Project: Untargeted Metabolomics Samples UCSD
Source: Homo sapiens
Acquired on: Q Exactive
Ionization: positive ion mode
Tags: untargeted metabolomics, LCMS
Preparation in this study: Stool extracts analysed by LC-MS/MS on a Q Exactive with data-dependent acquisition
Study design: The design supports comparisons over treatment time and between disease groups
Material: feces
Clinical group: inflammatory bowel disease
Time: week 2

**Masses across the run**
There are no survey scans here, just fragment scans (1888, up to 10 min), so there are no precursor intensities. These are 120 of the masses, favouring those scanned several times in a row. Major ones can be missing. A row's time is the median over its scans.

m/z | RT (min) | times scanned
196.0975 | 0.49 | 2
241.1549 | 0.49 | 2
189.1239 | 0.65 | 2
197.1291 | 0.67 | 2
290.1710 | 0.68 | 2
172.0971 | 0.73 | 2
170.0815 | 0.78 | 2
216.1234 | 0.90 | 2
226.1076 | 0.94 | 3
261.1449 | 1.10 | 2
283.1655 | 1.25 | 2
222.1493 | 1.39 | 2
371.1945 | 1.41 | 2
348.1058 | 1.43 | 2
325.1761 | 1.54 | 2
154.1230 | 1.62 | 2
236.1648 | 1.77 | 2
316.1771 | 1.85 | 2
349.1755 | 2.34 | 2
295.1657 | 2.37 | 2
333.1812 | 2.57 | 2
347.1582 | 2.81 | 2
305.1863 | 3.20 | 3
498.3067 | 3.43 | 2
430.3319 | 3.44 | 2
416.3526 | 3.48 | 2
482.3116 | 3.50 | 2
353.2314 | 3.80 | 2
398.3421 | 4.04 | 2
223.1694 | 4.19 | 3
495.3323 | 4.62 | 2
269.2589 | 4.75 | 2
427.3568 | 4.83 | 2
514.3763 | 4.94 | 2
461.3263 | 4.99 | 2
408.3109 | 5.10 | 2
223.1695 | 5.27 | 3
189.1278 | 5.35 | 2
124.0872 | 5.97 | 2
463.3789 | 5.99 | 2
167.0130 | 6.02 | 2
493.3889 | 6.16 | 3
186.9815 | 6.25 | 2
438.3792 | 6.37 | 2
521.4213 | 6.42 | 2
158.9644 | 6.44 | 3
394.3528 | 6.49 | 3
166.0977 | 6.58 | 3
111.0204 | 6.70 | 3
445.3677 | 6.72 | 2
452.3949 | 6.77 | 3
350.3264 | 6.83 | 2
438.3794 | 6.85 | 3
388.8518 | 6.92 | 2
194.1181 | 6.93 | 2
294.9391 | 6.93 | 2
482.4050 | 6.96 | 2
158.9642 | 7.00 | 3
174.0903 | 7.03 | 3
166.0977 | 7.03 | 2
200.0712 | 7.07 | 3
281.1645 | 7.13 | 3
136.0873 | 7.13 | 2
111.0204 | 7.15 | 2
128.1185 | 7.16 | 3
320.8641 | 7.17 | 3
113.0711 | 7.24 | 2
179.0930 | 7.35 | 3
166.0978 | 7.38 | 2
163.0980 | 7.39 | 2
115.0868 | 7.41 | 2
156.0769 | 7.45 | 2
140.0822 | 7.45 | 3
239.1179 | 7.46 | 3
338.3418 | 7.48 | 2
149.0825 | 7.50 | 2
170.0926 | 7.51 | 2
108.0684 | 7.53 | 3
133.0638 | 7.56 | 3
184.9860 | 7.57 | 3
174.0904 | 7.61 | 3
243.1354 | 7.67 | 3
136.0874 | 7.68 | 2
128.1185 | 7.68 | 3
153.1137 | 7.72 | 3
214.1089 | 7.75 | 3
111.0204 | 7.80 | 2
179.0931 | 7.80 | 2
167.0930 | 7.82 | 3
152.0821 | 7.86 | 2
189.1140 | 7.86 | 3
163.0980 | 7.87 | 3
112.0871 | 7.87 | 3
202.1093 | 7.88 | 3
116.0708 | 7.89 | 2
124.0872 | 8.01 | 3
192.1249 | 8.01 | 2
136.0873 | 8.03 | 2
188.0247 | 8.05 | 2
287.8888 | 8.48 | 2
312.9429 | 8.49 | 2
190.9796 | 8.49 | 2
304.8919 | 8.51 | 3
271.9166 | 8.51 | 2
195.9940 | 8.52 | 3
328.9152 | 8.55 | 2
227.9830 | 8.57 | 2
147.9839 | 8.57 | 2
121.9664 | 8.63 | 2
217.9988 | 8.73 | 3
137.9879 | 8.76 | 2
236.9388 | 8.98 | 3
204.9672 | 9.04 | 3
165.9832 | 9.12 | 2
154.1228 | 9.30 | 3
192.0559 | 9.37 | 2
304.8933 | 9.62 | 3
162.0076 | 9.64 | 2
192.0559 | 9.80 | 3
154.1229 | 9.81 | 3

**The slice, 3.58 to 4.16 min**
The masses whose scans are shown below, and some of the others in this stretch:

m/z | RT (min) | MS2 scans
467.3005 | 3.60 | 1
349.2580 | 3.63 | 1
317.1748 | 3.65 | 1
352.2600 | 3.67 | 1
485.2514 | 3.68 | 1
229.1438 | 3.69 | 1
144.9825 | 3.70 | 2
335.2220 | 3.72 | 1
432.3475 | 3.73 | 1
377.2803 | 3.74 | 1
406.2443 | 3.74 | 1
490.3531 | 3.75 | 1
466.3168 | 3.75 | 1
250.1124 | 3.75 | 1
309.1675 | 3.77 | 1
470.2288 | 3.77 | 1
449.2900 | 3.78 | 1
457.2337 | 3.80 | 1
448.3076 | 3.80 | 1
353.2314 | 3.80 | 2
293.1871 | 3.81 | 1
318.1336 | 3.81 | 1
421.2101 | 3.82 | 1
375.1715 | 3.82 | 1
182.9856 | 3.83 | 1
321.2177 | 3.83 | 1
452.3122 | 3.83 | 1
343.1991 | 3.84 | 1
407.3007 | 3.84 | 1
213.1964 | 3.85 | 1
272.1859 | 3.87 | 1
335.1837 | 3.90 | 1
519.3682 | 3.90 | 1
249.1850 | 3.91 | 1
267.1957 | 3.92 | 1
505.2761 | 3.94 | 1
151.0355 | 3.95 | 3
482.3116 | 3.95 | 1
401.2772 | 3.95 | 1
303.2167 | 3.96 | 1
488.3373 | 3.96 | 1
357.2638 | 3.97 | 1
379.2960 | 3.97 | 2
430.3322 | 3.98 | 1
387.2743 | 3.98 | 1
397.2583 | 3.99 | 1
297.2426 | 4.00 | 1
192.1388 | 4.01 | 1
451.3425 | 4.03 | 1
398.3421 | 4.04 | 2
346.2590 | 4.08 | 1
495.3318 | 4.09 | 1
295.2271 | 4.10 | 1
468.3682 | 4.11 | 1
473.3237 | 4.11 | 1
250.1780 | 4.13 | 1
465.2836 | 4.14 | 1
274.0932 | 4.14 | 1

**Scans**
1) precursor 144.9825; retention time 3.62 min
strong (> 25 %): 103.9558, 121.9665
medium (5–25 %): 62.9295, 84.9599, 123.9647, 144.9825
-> Reads as inorganic or metal-containing ion. Confidence 0.80.

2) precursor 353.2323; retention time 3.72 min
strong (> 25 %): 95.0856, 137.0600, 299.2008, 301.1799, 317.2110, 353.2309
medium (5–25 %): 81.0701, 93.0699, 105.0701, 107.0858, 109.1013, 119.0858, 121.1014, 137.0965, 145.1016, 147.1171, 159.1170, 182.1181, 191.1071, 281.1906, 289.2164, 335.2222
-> Ion C20H33O5+, likely [M+H]+ of C20H32O5; structure open. Confidence 0.91.
Annotated peaks: 81.0701: C6H9+ | 93.0699: C7H9+ | 95.0856: C7H11+ | 105.0701: C8H9+ | 107.0858: C8H11+ | 109.1013: C8H13+ | 119.0858: C9H11+ | 121.1014: C9H13+ | 137.0600: C8H9O2+ | 137.0965: C9H13O+ | 145.1016: C11H13+ | 147.1171: C11H15+ | 159.1170: C12H15+ (C8H18O5 lost) | 191.1071: C12H15O2+ (C8H18O3 lost) | 281.1906: C20H25O+ | 289.2164: C19H29O2+ (CH2O2 + H2O lost) | 299.2008: C20H27O2+ (3 H2O lost) | 301.1799: C19H25O3+ | 317.2110: C20H29O3+ (2 H2O lost) | 335.2222: C20H31O4+ (H2O lost) | 353.2309: precursor

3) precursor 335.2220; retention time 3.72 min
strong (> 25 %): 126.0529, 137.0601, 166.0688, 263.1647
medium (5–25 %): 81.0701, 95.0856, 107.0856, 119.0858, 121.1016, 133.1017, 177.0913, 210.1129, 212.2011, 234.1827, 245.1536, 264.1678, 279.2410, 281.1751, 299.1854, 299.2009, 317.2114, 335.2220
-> The ion is C20H31O4+. Confidence 1.00.
Annotated peaks: 81.0701: C6H9+ | 95.0856: C7H11+ | 107.0856: C8H11+ | 119.0858: C9H11+ | 121.1016: C9H13+ | 133.1017: C10H13+ | 137.0601: C8H9O2+ (C12H22O2 lost) | 177.0913: C11H13O2+ (C9H18O2 lost) | 245.1536: C16H21O2+ (C4H10O2 lost) | 263.1647: C16H23O3+ (C4H8O lost) | 281.1751: C16H25O4+ (C4H6 lost) | 299.2009: C20H27O2+ (2 H2O lost) | 317.2114: C20H29O3+ (H2O lost) | 335.2220: precursor

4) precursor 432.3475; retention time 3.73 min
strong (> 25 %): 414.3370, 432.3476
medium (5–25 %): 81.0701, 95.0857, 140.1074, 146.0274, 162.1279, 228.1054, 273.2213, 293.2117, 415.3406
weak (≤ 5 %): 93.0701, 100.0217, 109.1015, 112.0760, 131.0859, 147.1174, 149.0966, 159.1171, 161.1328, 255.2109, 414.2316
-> Ion C27H46NO3+, likely [M+H]+ of C27H45NO3; structure open. Confidence 0.96. Likely class: Steroids and steroid derivatives.
Annotated peaks: 81.0701: C6H9+ | 93.0701: C7H9+ | 95.0857: C7H11+ | 109.1015: C8H13+ | 112.0760: C6H10NO+ | 131.0859: C10H11+ | 140.1074: C8H14NO+ | 147.1174: C11H15+ | 149.0966: C10H13O+ | 159.1171: C12H15+ | 161.1328: C12H17+ | 162.1279: C11H16N+ | 255.2109: C19H27+ (C8H19NO3 lost) | 273.2213: C19H29O+ (C8H17NO2 lost) | 293.2117: C18H29O3+ (C9H17N lost) | 414.3370: C27H44NO2+ (H2O lost) | 432.3476: precursor

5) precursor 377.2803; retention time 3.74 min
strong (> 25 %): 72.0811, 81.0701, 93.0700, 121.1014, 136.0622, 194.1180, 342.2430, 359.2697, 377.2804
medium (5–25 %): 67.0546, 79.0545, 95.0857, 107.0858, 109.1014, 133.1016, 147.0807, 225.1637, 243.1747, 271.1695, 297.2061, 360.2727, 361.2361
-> Ion C22H37N2O3+, likely [M+H]+ of C22H36N2O3; structure open. Confidence 0.91.
Annotated peaks: 67.0546: C5H7+ | 72.0811: C4H10N+ | 79.0545: C6H7+ | 81.0701: C6H9+ | 93.0700: C7H9+ | 95.0857: C7H11+ | 107.0858: C8H11+ | 109.1014: C8H13+ | 121.1014: C9H13+ | 133.1016: C10H13+ | 147.0807: C10H11O+ | 194.1180: C11H16NO2+ (C11H21NO lost) | 243.1747: C17H23O+ (C5H14N2O2 lost) | 342.2430: C22H32NO2+ (H2O + NH3 lost) | 359.2697: C22H35N2O2+ (H2O lost) | 377.2804: precursor

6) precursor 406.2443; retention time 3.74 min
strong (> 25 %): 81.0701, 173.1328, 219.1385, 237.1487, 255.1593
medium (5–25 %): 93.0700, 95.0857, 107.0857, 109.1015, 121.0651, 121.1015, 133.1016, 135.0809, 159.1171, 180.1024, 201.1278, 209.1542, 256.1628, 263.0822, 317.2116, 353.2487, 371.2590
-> The ion is C19H36NO8+. Confidence 0.98.
Annotated peaks: 81.0701: C6H9+ | 93.0700: C7H9+ | 95.0857: C7H11+ | 107.0857: C8H11+ | 109.1015: C8H13+ | 121.0651: C8H9O+ | 121.1015: C9H13+ | 133.1016: C10H13+ | 135.0809: C9H11O+ | 159.1171: C12H15+ | 173.1328: C13H17+ | 180.1024: C10H14NO2+ | 201.1278: C14H17O+ | 209.1542: C13H21O2+ (C6H15NO6 lost) | 219.1385: C14H19O2+ | 255.1593: C14H23O4+ (C5H13NO4 lost)

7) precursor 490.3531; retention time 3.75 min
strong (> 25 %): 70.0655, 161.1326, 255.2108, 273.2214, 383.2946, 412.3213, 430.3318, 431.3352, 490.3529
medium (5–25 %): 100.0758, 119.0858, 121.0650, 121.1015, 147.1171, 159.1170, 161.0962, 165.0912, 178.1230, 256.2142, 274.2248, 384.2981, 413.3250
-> The ion is C29H48NO5+. Confidence 1.00. Likely class: Steroids and steroid derivatives.
Annotated peaks: 70.0655: C4H8N+ | 100.0758: C5H10NO+ | 119.0858: C9H11+ | 121.0650: C8H9O+ | 121.1015: C9H13+ | 147.1171: C11H15+ | 159.1170: C12H15+ | 161.0962: C11H13O+ | 161.1326: C12H17+ | 165.0912: C10H13O2+ | 178.1230: C11H16NO+ | 255.2108: C19H27+ | 273.2214: C19H29O+ | 383.2946: C26H39O2+ (C3H9NO3 lost) | 412.3213: C27H42NO2+ (C2H6O3 lost) | 430.3318: C27H44NO3+ (C2H4O2 lost) | 490.3529: precursor

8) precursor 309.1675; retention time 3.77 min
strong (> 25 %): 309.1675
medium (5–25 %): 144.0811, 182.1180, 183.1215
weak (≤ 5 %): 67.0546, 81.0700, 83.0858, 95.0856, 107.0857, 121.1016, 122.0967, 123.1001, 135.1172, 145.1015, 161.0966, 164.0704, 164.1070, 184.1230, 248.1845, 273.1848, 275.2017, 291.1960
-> The ion is C15H26NaO5+. This ion alone may not settle the call.

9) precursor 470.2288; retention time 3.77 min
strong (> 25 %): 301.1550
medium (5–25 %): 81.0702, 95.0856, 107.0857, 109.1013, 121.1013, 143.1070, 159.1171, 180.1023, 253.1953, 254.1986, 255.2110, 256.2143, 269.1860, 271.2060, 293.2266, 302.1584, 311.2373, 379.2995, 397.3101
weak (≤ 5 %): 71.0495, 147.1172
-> Fragments with one fitting formula: 159.1171 C12H15+, 143.1070 C8H15O2+, 121.1013 C9H13+, 109.1013 C8H13+, 107.0857 C8H11+, 95.0856 C7H11+, 81.0702 C6H9+. Candidate ion formulas, none certain: C25H32N3O6+, score 0.44.

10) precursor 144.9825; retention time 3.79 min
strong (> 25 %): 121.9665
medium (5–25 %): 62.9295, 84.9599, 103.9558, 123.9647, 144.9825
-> Reads as inorganic or metal-containing ion. Confidence 0.80.

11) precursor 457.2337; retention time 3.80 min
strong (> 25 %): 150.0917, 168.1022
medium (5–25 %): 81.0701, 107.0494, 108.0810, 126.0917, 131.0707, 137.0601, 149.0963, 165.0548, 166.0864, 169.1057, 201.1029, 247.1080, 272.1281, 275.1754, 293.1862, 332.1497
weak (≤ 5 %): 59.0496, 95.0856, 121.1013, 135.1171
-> Candidate ion formulas, none certain: C25H33N2O6+, score 0.70. Under C25H33N2O6+: fragment formulas: 332.1497 C18H22NO5+, 293.1862 C16H25N2O3+, 275.1754 C16H23N2O2+, 272.1281 C16H18NO3+, 247.1080 C13H15N2O3+, 201.1029 C12H13N2O+, 168.1022 C9H14NO2+, 166.0864 C9H12NO2+, 165.0548 C9H9O3+, 150.0917 C9H12NO+, 149.0963 C10H13O+, 137.0601 C8H9O2+, 135.1171 C10H15+, 131.0707 C6H11O3+, 126.0917 C7H12NO+, 121.1013 C9H13+, 108.0810 C7H10N+, 107.0494 C7H7O+, 95.0856 C7H11+, 81.0701 C6H9+, 59.0496 C3H7O+.

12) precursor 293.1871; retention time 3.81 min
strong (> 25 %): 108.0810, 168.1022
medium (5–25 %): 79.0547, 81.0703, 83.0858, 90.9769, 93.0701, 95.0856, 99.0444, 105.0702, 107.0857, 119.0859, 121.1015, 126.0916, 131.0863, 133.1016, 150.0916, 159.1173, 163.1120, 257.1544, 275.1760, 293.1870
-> Candidate ion formulas, none certain: C16H25N2O3+, score 0.74. The first would be C16H24N2O3 as [M+H]+. Under C16H25N2O3+: fragment formulas: 275.1760 C16H23N2O2+, 168.1022 C9H14NO2+, 163.1120 C11H15O+, 159.1173 C12H15+, 150.0916 C9H12NO+, 133.1016 C10H13+, 131.0863 C10H11+, 126.0916 C7H12NO+, 121.1015 C9H13+, 119.0859 C9H11+, 108.0810 C7H10N+, 107.0857 C8H11+, 105.0702 C8H9+, 99.0444 C5H7O2+, 95.0856 C7H11+, 93.0701 C7H9+, 83.0858 C6H11+, 81.0703 C6H9+, 79.0547 C6H7+.

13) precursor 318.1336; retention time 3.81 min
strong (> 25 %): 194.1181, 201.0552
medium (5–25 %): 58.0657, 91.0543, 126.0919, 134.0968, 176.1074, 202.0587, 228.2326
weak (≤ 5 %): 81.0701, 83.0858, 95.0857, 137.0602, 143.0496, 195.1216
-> Ion formula probably C17H20NO5+. Confidence 0.57.
Annotated peaks: 58.0657: C3H8N+ | 81.0701: C6H9+ | 83.0858: C6H11+ | 91.0543: C7H7+ | 95.0857: C7H11+ | 126.0919: C7H12NO+ (C10H8O4 lost) | 134.0968: C9H12N+ (C8H8O5 lost) | 137.0602: C8H9O2+ (C9H11NO3 lost) | 143.0496: C10H7O+ (C7H13NO4 lost) | 176.1074: C11H14NO+ (C6H6O4 lost) | 194.1181: C11H16NO2+ (C6H4O3 lost) | 201.0552: C12H9O3+ (C5H11NO2 lost)

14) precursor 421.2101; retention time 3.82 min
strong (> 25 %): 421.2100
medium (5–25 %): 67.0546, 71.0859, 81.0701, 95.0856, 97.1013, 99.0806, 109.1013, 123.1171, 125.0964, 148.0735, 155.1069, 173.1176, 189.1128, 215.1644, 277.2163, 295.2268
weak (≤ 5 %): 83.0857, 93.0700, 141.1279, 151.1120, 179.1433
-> Ion C23H30N2NaO4+, likely [M+Na]+ of C23H30N2O4; structure open. This ion alone may not settle the call. Confidence 0.79.
Annotated peaks: 67.0546: C5H7+ | 71.0859: C5H11+ | 81.0701: C6H9+ | 83.0857: C6H11+ | 93.0700: C7H9+ | 95.0856: C7H11+ | 97.1013: C7H13+ | 99.0806: C6H11O+ | 109.1013: C8H13+ | 123.1171: C9H15+ | 125.0964: C8H13O+ | 141.1279: C9H17O+ | 148.0735: C7H11NNaO+ | 151.1120: C10H15O+ | 155.1069: C9H15O2+ | 173.1176: C9H17O3+ | 179.1433: C12H19O+ | 189.1128: C9H17O4+ | 215.1644: C12H23O3+ | 421.2100: precursor

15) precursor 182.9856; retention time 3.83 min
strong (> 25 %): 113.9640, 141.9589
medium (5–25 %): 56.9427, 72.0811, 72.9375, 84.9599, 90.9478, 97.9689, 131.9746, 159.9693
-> Reads as inorganic or metal-containing ion. Confidence 0.80.

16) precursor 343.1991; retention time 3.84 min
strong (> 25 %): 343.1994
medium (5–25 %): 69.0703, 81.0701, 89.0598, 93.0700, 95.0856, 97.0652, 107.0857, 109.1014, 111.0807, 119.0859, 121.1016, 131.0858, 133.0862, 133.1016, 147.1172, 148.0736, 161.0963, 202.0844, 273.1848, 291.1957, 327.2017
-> Ion formula probably C18H28N2NaO3+. This ion alone may not settle the call. Confidence 0.79.
Annotated peaks: 69.0703: C5H9+ | 81.0701: C6H9+ | 93.0700: C7H9+ | 95.0856: C7H11+ | 97.0652: C6H9O+ | 107.0857: C8H11+ | 109.1014: C8H13+ | 111.0807: C7H11O+ | 119.0859: C9H11+ | 121.1016: C9H13+ | 131.0858: C10H11+ | 133.1016: C10H13+ | 147.1172: C11H15+ (C7H13N2NaO3 lost) | 148.0736: C7H11NNaO+ (C11H17NO2 lost) | 161.0963: C11H13O+ (C7H15N2NaO2 lost) | 202.0844: C10H13NNaO2+ (C8H15NO lost) | 273.1848: C18H25O2+ (H3N2NaO lost) | 291.1957: C18H27O3+ (HN2Na lost) | 343.1994: precursor

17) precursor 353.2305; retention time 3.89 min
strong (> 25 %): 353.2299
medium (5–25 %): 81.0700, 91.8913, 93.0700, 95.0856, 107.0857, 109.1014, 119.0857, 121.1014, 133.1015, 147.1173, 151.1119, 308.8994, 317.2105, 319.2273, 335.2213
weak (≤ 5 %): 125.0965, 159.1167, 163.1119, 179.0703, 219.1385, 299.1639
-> Ion formula probably C18H34NaO5+. This scan alone may not settle the call. Confidence 0.74.
Annotated peaks: 81.0700: C6H9+ | 93.0700: C7H9+ | 95.0856: C7H11+ | 107.0857: C8H11+ | 109.1014: C8H13+ | 119.0857: C9H11+ | 121.1014: C9H13+ | 125.0965: C8H13O+ | 133.1015: C10H13+ | 147.1173: C11H15+ | 151.1119: C10H15O+ | 159.1167: C12H15+ | 163.1119: C11H15O+ | 353.2299: precursor

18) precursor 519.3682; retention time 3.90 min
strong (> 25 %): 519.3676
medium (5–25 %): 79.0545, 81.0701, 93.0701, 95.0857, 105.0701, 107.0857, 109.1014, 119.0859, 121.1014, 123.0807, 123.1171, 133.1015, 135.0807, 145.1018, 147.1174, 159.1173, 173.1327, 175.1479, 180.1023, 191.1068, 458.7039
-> Ion formula probably C31H51O6+. Confidence 0.85.
Annotated peaks: 79.0545: C6H7+ | 81.0701: C6H9+ | 93.0701: C7H9+ | 95.0857: C7H11+ | 105.0701: C8H9+ | 107.0857: C8H11+ | 109.1014: C8H13+ | 119.0859: C9H11+ | 121.1014: C9H13+ | 123.0807: C8H11O+ | 123.1171: C9H15+ | 133.1015: C10H13+ | 135.0807: C9H11O+ | 145.1018: C11H13+ | 147.1174: C11H15+ | 159.1173: C12H15+ | 173.1327: C13H17+ | 175.1479: C13H19+ | 191.1068: C12H15O2+ | 519.3676: precursor

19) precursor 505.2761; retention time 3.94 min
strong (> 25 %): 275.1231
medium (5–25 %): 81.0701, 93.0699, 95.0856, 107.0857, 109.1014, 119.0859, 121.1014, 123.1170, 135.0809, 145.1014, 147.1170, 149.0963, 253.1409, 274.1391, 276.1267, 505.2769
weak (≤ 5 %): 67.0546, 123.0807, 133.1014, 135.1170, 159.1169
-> Fragments with one fitting formula: 149.0963 C10H13O+, 147.1170 C11H15+, 145.1014 C11H13+, 135.0809 C9H11O+, 123.1170 C9H15+, 121.1014 C9H13+, 119.0859 C9H11+, 109.1014 C8H13+, 107.0857 C8H11+, 95.0856 C7H11+, 93.0699 C7H9+, 81.0701 C6H9+.

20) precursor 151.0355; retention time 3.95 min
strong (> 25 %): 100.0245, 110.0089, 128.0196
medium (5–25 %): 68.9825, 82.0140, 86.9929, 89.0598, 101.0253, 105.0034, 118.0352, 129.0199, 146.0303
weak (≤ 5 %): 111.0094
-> Reads as magnesium adduct ion (MgC5H7N2O2+). Confidence 0.79.

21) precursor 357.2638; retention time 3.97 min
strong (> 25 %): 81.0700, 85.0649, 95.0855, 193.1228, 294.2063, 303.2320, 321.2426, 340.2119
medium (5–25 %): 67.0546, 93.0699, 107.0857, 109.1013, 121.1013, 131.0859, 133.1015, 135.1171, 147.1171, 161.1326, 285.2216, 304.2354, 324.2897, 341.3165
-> Neutral losses: 2 H2O to 321.2426, 3 H2O to 303.2320. Fragments with one fitting formula: 147.1171 C11H15+, 135.1171 C10H15+, 133.1015 C10H13+, 131.0859 C10H11+, 121.1013 C9H13+, 109.1013 C8H13+, 107.0857 C8H11+, 95.0855 C7H11+, 93.0699 C7H9+, 85.0649 C5H9O+, 81.0700 C6H9+, 67.0546 C5H7+.

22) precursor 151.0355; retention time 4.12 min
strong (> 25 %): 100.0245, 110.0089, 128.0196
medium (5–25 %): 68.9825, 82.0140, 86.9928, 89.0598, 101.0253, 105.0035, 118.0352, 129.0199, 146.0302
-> Reads as magnesium adduct ion (MgC5H7N2O2+). Confidence 0.79.

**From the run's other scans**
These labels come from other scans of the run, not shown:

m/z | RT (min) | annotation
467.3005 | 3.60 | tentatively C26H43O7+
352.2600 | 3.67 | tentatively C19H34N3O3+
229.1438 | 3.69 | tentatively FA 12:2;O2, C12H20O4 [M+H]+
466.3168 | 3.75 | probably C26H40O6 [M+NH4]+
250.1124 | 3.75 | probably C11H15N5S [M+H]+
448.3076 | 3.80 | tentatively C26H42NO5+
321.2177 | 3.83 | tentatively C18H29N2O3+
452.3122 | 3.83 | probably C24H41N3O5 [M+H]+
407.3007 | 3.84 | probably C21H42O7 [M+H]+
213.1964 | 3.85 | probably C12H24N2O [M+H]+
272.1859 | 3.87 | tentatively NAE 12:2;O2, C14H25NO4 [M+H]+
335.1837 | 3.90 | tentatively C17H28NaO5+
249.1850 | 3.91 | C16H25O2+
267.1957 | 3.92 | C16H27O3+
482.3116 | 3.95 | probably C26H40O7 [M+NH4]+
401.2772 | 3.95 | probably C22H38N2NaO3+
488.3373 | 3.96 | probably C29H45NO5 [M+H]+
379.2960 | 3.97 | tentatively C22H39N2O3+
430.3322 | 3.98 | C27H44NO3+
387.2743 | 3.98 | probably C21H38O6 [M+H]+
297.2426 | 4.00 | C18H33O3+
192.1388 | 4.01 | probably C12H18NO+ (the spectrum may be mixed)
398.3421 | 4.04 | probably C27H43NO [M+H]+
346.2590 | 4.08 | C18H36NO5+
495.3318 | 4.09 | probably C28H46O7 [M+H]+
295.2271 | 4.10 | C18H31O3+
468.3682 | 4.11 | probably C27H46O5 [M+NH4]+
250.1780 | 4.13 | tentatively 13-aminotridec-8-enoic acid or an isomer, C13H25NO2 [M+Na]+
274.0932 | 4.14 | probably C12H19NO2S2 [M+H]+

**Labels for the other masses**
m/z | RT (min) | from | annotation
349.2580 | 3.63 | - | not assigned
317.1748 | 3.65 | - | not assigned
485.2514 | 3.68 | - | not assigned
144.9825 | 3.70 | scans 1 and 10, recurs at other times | probably an inorganic or metal-containing ion (perhaps background, or a peak's tail)
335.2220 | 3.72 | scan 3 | C20H31O4+
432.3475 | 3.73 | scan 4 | probably C27H45NO3 [M+H]+
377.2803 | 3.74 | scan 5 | probably C22H36N2O3 [M+H]+
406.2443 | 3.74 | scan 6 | C19H36NO8+
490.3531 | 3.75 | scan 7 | C29H48NO5+
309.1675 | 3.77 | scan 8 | probably C15H26NaO5+
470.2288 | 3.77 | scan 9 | not assigned
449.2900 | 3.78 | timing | probably [M+H]+ of the molecule that gives 466.3168 (C26H40O6)
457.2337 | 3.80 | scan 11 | not assigned
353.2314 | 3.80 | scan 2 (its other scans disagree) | probably C20H32O5 [M+H]+
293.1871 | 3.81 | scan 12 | not assigned
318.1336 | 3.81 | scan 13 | tentatively C17H20NO5+
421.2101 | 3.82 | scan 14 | probably C23H30N2O4 [M+Na]+
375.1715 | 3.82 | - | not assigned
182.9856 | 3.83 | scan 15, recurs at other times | probably an inorganic or metal-containing ion (perhaps background, or a peak's tail)
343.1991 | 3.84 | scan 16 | tentatively C18H28N2NaO3+
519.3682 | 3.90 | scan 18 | tentatively C31H51O6+
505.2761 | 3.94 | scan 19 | not assigned
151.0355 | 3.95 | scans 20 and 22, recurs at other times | probably a magnesium adduct ion (perhaps background, or a peak's tail)
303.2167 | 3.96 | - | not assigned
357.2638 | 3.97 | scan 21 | not assigned
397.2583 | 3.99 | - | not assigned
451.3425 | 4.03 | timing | probably [M+H]+ of the molecule that gives 468.3682 (C27H46O5)
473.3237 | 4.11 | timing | probably [M+Na]+ of the molecule that gives 468.3682 (C27H46O5)
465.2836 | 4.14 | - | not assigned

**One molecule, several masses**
- At 3.75 min, 2 masses probably come from one molecule, C26H40O6: 466.3168 [M+NH4]+ and 449.2900 [M+H]+.
- At 4.11 min, 3 masses probably come from one molecule, C27H46O5: 468.3682 [M+NH4]+, 451.3425 [M+H]+ and 473.3237 [M+Na]+.